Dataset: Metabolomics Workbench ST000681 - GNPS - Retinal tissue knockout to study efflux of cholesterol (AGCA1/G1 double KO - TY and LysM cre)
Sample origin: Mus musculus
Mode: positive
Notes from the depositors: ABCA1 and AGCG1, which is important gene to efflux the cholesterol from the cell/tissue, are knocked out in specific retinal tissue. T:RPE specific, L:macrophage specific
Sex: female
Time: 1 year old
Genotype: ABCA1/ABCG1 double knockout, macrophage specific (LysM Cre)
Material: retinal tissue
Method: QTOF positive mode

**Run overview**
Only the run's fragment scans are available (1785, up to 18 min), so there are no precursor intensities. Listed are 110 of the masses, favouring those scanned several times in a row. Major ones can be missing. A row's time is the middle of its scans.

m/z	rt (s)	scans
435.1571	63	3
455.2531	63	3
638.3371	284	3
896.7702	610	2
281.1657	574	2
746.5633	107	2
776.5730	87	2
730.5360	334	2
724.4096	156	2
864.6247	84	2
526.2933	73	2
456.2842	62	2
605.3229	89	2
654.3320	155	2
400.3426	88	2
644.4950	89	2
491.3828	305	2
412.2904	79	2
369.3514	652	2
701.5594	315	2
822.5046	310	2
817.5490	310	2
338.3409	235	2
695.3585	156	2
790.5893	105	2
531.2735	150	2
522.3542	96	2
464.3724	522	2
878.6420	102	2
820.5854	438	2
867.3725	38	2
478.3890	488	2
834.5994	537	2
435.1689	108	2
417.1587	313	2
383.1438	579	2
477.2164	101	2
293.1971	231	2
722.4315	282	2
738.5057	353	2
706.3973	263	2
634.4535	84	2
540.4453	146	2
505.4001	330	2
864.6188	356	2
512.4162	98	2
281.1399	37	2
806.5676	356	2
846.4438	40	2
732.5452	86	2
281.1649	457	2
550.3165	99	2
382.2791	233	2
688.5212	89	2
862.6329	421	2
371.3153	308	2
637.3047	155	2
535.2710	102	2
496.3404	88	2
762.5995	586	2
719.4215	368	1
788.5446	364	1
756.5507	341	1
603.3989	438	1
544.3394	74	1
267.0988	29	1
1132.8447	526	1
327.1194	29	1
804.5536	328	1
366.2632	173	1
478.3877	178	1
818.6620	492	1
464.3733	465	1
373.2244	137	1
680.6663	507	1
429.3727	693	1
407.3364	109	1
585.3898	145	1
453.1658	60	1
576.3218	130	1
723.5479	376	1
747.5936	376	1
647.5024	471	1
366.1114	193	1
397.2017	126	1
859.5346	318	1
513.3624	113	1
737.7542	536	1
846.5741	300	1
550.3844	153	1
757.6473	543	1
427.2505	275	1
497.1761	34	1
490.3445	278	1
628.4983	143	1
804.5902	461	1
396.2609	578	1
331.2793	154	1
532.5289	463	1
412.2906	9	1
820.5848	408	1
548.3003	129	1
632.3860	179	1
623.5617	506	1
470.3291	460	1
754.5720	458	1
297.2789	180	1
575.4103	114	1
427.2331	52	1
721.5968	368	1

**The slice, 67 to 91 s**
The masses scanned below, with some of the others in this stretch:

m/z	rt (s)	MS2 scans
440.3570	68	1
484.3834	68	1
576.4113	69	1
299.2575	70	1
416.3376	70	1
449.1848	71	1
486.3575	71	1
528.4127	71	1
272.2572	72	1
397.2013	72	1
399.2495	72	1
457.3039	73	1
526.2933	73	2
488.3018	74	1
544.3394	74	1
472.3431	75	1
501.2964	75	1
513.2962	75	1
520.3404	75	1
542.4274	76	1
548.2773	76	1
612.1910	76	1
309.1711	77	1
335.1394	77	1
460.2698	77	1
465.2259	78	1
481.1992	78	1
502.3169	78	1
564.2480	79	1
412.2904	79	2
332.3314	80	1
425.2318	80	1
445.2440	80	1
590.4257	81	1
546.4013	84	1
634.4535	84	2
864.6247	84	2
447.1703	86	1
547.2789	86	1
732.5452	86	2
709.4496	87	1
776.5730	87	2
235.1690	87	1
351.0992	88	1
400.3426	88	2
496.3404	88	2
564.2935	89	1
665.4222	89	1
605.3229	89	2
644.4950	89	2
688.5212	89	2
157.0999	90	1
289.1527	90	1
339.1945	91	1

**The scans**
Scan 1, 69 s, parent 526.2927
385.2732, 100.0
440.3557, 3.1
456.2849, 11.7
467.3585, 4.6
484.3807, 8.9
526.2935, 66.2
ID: lysophosphatidylethanolamine; LPE 22:6; C27H44NO7P; [M+H]+.
Peaks: 385.2732: C25H37O3+; 456.2849: C24H43NO5P+ (C3H2O2 lost); 526.2935: C27H45NO7P+ (precursor)

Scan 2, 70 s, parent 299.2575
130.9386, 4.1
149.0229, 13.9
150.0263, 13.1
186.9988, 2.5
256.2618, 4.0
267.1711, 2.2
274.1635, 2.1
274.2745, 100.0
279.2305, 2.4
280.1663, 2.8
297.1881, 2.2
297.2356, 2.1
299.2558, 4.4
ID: Best ion formula, uncertain: C18H35O3+. This scan alone may not settle the call. Much of the strong signal is not assigned to this ion.

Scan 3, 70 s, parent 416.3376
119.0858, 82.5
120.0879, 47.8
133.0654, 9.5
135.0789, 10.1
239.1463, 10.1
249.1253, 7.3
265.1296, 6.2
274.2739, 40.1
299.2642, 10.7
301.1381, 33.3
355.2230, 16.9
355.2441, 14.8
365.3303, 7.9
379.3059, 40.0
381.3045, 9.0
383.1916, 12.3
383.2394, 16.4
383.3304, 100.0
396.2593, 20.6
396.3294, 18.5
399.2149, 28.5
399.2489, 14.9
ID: Neutral losses: HF to 396.3294. By mass alone: 119.0858 C9H11+. No formula scored well. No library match.

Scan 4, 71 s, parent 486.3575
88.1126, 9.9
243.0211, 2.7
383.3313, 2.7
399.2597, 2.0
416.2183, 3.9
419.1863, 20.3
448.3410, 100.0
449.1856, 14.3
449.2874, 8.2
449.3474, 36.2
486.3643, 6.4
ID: Ranked ion formulas (unconfirmed): C30H48NO4+, score 0.51. If C30H48NO4+: peaks explained: 448.3410 C27H46NO4+, 88.1126 C5H14N+. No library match.

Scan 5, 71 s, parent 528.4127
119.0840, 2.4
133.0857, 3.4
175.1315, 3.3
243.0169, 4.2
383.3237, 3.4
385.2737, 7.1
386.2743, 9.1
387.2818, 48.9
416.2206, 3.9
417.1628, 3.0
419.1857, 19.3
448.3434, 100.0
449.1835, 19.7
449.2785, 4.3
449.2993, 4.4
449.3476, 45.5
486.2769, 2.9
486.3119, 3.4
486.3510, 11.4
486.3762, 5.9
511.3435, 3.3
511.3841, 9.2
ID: No formula scored well. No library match.

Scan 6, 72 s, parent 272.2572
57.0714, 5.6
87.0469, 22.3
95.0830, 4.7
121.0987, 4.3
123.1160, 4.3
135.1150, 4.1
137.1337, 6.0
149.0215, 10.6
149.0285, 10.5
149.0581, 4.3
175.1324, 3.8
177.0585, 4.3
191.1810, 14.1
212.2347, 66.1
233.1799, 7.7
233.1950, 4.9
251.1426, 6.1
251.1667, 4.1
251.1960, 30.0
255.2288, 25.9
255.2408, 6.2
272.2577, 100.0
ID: Best ion formula, uncertain: C16H34NO2+. This scan alone may not settle the call.

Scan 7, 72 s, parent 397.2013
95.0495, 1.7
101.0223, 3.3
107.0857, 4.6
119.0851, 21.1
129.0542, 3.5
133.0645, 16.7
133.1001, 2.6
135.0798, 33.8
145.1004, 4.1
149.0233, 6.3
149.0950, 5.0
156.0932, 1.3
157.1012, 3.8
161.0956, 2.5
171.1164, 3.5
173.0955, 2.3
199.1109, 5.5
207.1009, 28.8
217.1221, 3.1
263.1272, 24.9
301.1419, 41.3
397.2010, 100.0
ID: Best ion formula, uncertain: C24H29O5+.
Structure candidates for C24H30O6 [M+H-H2O]+, most likely first: 10% Dimethyldibenzylidene sorbitol, Cc1ccc(C2OC3COC(c4ccc(C)c(C)c4)OC3C(C(O)CO)O2)cc1C; 3% Cc1cc(C)cc(C2OC3COC(c4cc(C)cc(C)c4)OC3C(C(O)CO)O2)c1; 87% other
Peaks: 95.0495: C6H7O+; 101.0223: C4H5O3+; 107.0857: C8H11+; 119.0851: C9H11+; 129.0542: C6H9O3+; 133.0645: C9H9O+; 133.1001: C10H13+; 135.0798: C9H11O+; 145.1004: C11H13+; 149.0233: C8H5O3+; 149.0950: C10H13O+; 157.1012: C12H13+; 161.0956: C11H13O+; 171.1164: C13H15+; 173.0955: C12H13O+; 199.1109: C14H15O+; 207.1009: C12H15O3+; 217.1221: C14H17O2+; 263.1272: C15H19O4+; 301.1419: C18H21O4+ (C6H8O lost); 397.2010: C24H29O5+ (precursor)

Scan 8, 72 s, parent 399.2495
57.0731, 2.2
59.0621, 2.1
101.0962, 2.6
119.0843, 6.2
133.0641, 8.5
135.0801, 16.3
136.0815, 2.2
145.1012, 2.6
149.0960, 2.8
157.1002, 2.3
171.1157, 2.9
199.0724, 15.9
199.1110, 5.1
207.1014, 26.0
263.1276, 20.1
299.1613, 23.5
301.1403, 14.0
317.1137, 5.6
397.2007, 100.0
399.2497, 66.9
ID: Best ion formula, uncertain: C18H40O7P+. This scan alone may not settle the call.

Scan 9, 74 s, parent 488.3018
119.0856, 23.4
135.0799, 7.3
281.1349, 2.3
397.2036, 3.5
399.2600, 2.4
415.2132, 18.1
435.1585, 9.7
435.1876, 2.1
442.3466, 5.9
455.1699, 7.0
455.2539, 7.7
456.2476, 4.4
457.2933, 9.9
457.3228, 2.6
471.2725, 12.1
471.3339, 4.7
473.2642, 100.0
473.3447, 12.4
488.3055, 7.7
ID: Neutral losses: NH3 to 471.2725. By mass alone: 119.0856 C9H11+. No formula scored well. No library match.

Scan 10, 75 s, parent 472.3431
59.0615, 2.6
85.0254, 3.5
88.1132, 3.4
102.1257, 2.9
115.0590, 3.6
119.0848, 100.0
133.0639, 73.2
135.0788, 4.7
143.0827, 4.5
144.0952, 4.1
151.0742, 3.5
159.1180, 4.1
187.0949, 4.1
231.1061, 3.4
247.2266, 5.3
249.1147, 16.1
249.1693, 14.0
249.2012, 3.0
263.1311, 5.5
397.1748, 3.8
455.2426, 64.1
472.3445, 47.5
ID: Best ion formula, uncertain: C22H51NO7P+. May be an in-source fragment.
Peaks: 119.0848: C9H11+; 133.0639: C9H9O+; 187.0949: C9H15O4+; 247.2266: C14H31O3+; 472.3445: C22H51NO7P+ (precursor)

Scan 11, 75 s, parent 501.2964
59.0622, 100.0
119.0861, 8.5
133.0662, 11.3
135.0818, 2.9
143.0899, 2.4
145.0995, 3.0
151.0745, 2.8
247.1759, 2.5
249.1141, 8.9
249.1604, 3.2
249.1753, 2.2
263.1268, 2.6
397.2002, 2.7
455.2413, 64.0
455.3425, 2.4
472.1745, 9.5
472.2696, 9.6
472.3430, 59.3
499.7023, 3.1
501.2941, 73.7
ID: Best ion formula, uncertain: C28H41N2O6+. This ion alone may not settle the call. Much of the strong signal is not assigned to this ion.

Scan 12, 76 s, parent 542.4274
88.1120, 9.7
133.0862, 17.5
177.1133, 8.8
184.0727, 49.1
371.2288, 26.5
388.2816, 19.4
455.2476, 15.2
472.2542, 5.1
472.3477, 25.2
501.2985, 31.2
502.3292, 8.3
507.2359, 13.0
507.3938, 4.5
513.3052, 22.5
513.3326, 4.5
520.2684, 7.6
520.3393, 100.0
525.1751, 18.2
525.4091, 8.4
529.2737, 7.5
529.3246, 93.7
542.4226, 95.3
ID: By mass alone: 133.0862 C6H13O3+, 88.1120 C5H14N+. Commonly read as 133.0862 (polyethylene glycol unit), though other structures fit. No formula scored well. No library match.

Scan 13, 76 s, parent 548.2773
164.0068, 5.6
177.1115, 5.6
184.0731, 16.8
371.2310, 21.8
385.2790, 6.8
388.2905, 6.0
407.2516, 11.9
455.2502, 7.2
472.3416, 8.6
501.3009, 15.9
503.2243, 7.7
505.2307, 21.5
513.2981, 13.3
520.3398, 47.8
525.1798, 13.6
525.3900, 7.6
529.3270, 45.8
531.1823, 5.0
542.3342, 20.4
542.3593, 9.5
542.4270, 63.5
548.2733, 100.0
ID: Appears at about the same time as scan 1, and together they fit one molecule, C27H44NO7P, as [M+H]+ there and [M+Na]+ here. That would make the ion C27H44NNaO7P+.

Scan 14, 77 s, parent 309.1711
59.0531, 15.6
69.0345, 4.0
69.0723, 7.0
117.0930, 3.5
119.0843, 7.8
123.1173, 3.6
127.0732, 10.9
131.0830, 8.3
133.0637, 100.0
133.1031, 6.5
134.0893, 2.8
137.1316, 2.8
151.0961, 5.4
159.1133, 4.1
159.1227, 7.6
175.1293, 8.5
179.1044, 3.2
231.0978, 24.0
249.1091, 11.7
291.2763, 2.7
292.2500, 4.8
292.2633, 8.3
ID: Best ion formula, uncertain: C18H21N4O+.
Peaks: 119.0843: C9H11+; 133.0637: C9H9O+; 159.1227: C6H15N4O+

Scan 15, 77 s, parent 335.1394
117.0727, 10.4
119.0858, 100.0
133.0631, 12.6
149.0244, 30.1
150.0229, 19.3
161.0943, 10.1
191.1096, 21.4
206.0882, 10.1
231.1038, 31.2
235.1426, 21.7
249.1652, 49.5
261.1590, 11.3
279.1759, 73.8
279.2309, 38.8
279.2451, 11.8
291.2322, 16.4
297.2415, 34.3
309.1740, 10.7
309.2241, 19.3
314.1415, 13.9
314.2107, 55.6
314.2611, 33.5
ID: By mass alone: 119.0858 C9H11+. No formula scored well. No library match.

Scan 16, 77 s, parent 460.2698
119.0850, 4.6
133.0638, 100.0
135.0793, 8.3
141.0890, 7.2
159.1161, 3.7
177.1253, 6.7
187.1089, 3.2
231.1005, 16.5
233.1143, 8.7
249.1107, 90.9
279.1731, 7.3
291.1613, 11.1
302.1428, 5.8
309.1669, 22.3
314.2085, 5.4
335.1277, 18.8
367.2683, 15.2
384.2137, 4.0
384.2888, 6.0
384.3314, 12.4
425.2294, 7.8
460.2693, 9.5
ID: Ion C26H38NO6+, likely [M+NH4]+ of C26H34O6; structure open.
Peaks: 119.0850: C9H11+; 133.0638: C9H9O+; 135.0793: C9H11O+; 231.1005: C14H15O3+; 249.1107: C14H17O4+; 279.1731: C20H23O+; 384.2137: C23H30NO4+ (C3H8O2 lost); 425.2294: C26H33O5+ (H2O + NH3 lost); 460.2693: C26H38NO6+ (precursor)

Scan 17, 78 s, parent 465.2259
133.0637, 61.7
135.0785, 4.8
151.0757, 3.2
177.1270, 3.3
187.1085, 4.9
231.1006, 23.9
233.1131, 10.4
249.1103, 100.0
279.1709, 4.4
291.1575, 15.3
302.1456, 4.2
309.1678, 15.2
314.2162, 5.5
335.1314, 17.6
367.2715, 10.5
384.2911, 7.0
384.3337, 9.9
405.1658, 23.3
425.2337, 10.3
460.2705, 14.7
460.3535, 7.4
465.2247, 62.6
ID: Comes out with scan 16, and the two masses fit one molecule, C26H34O6, as [M+NH4]+ there and [M+Na]+ here. The ion is then C26H34NaO6+.
Peaks: 133.0637: C9H9O+; 135.0785: C7H12NaO+; 187.1085: C11H16NaO+; 231.1006: C14H15O3+; 233.1131: C12H18NaO3+; 279.1709: C18H24NaO+; 405.1658: C23H26NaO5+ (C3H8O lost); 425.2337: C26H33O5+ (HNaO lost); 465.2247: C26H34NaO6+ (precursor)

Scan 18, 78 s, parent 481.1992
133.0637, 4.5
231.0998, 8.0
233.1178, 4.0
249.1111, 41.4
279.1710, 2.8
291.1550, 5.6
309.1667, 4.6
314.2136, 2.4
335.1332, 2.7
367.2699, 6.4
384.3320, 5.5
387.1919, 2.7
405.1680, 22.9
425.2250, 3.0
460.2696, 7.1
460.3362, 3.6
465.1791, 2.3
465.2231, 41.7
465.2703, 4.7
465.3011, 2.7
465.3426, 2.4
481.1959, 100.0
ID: Appears at about the same time as scan 16, and the two masses fit one molecule, C26H34O6, as [M+NH4]+ there and [M+K]+ here. So this ion is probably C26H34KO6+.
Peaks: 133.0637: C9H9O+; 233.1178: C14H17O3+; 249.1111: C14H17O4+; 279.1710: C15H28KO2+; 405.1680: C20H30KO6+ (C6H4 lost); 481.1959: C26H34KO6+ (precursor)

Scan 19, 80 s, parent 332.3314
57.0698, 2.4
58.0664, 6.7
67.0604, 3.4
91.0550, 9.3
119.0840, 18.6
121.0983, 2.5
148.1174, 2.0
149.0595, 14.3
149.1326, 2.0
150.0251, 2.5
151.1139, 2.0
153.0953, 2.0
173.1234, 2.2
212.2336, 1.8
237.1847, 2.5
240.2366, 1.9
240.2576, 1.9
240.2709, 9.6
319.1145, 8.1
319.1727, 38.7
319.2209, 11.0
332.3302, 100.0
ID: Best ion formula, uncertain: C23H42N+.

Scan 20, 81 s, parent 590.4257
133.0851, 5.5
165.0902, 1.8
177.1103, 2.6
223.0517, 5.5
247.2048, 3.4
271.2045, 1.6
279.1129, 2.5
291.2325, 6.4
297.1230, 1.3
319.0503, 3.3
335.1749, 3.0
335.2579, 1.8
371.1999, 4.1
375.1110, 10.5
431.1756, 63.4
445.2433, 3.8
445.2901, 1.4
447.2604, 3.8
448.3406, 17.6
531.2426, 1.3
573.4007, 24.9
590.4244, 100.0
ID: Best ion formula, uncertain: C31H60NO9+. This scan alone may not settle the call.

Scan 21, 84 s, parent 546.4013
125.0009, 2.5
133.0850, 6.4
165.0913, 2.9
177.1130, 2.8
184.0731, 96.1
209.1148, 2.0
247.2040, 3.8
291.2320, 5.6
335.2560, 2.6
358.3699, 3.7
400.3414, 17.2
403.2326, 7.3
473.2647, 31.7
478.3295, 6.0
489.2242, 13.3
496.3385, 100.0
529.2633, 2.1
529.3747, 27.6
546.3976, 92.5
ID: Neutral losses: NH3 to 529.3747, C6H10O4 to 400.3414. No formula scored well. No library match.

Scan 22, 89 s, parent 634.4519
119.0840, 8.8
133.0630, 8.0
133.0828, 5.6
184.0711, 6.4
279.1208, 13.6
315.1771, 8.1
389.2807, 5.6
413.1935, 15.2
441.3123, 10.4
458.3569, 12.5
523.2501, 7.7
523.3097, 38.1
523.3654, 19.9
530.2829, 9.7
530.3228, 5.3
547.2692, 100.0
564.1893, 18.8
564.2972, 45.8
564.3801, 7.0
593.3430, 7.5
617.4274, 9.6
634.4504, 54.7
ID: Best ion formula, uncertain: C33H64NO10+. This scan alone may not settle the call. Much of the strong signal is not assigned to this ion.

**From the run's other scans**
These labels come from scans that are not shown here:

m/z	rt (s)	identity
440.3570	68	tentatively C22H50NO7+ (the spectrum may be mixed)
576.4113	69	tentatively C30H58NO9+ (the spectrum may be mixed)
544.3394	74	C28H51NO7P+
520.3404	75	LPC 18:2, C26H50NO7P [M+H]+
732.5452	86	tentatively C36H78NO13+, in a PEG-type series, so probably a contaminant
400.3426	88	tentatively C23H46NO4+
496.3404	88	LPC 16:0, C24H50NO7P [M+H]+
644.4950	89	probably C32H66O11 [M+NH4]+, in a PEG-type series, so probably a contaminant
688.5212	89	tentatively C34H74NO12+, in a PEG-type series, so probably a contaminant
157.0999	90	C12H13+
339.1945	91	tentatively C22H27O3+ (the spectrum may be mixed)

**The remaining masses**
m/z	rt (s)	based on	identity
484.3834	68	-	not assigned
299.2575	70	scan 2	tentatively C18H35O3+ (the spectrum may be mixed)
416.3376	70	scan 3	not assigned
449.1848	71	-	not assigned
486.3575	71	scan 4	not assigned
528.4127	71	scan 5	not assigned
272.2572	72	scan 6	tentatively C16H34NO2+
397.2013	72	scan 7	tentatively C24H29O5+
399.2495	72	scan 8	tentatively C18H40O7P+
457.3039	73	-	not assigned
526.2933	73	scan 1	LPE 22:6, C27H44NO7P [M+H]+
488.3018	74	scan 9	not assigned
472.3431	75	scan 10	tentatively C22H51NO7P+
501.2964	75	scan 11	tentatively C28H41N2O6+ (the spectrum may be mixed)
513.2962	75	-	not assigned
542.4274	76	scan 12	not assigned
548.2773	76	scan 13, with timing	probably [M+Na]+ of the molecule that gives 526.2933 (LPE 22:6)
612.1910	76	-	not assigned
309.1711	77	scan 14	tentatively C18H21N4O+
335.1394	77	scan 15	not assigned
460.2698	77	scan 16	probably C26H34O6 [M+NH4]+
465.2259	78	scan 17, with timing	probably [M+Na]+ of the molecule that gives 460.2698 (C26H34O6)
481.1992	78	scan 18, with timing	probably [M+K]+ of the molecule that gives 460.2698 (C26H34O6)
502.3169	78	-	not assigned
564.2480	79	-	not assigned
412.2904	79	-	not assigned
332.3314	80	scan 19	tentatively C23H42N+
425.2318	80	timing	probably [M+H-H2O]+ of the molecule that gives 460.2698 (C26H34O6)
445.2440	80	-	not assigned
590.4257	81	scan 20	tentatively C31H60NO9+, in a PEG-type series, so probably a contaminant
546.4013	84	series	probably a PEG-type polymer or detergent, in a series with steps of C2H4O
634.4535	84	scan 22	tentatively C33H64NO10+ (the spectrum may be mixed), in a PEG-type series, so probably a contaminant
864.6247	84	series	probably a PEG-type polymer or detergent, in a series with steps of C2H4O
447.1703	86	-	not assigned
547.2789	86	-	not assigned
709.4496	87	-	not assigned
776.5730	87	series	probably a PEG-type polymer or detergent, in a series with steps of C2H4O
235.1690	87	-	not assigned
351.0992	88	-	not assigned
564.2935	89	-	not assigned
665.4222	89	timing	probably [M+K]+ of the molecule that gives 644.4950 (C32H66O11), in a PEG-type series, so probably a contaminant
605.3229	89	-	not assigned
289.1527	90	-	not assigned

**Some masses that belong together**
- At 73 s, 2 masses probably come from one molecule, LPE 22:6 (C27H44NO7P): 526.2933 [M+H]+ and 548.2773 [M+Na]+.
- At 77 s, 4 masses probably come from one molecule, C26H34O6: 460.2698 [M+NH4]+, 465.2259 [M+Na]+, 481.1992 [M+K]+ and 425.2318 [M+H-H2O]+.
- At 89 s, 2 masses probably come from one molecule, C32H66O11, in a PEG-type series, so probably a contaminant: 644.4950 [M+NH4]+ and 665.4222 [M+K]+.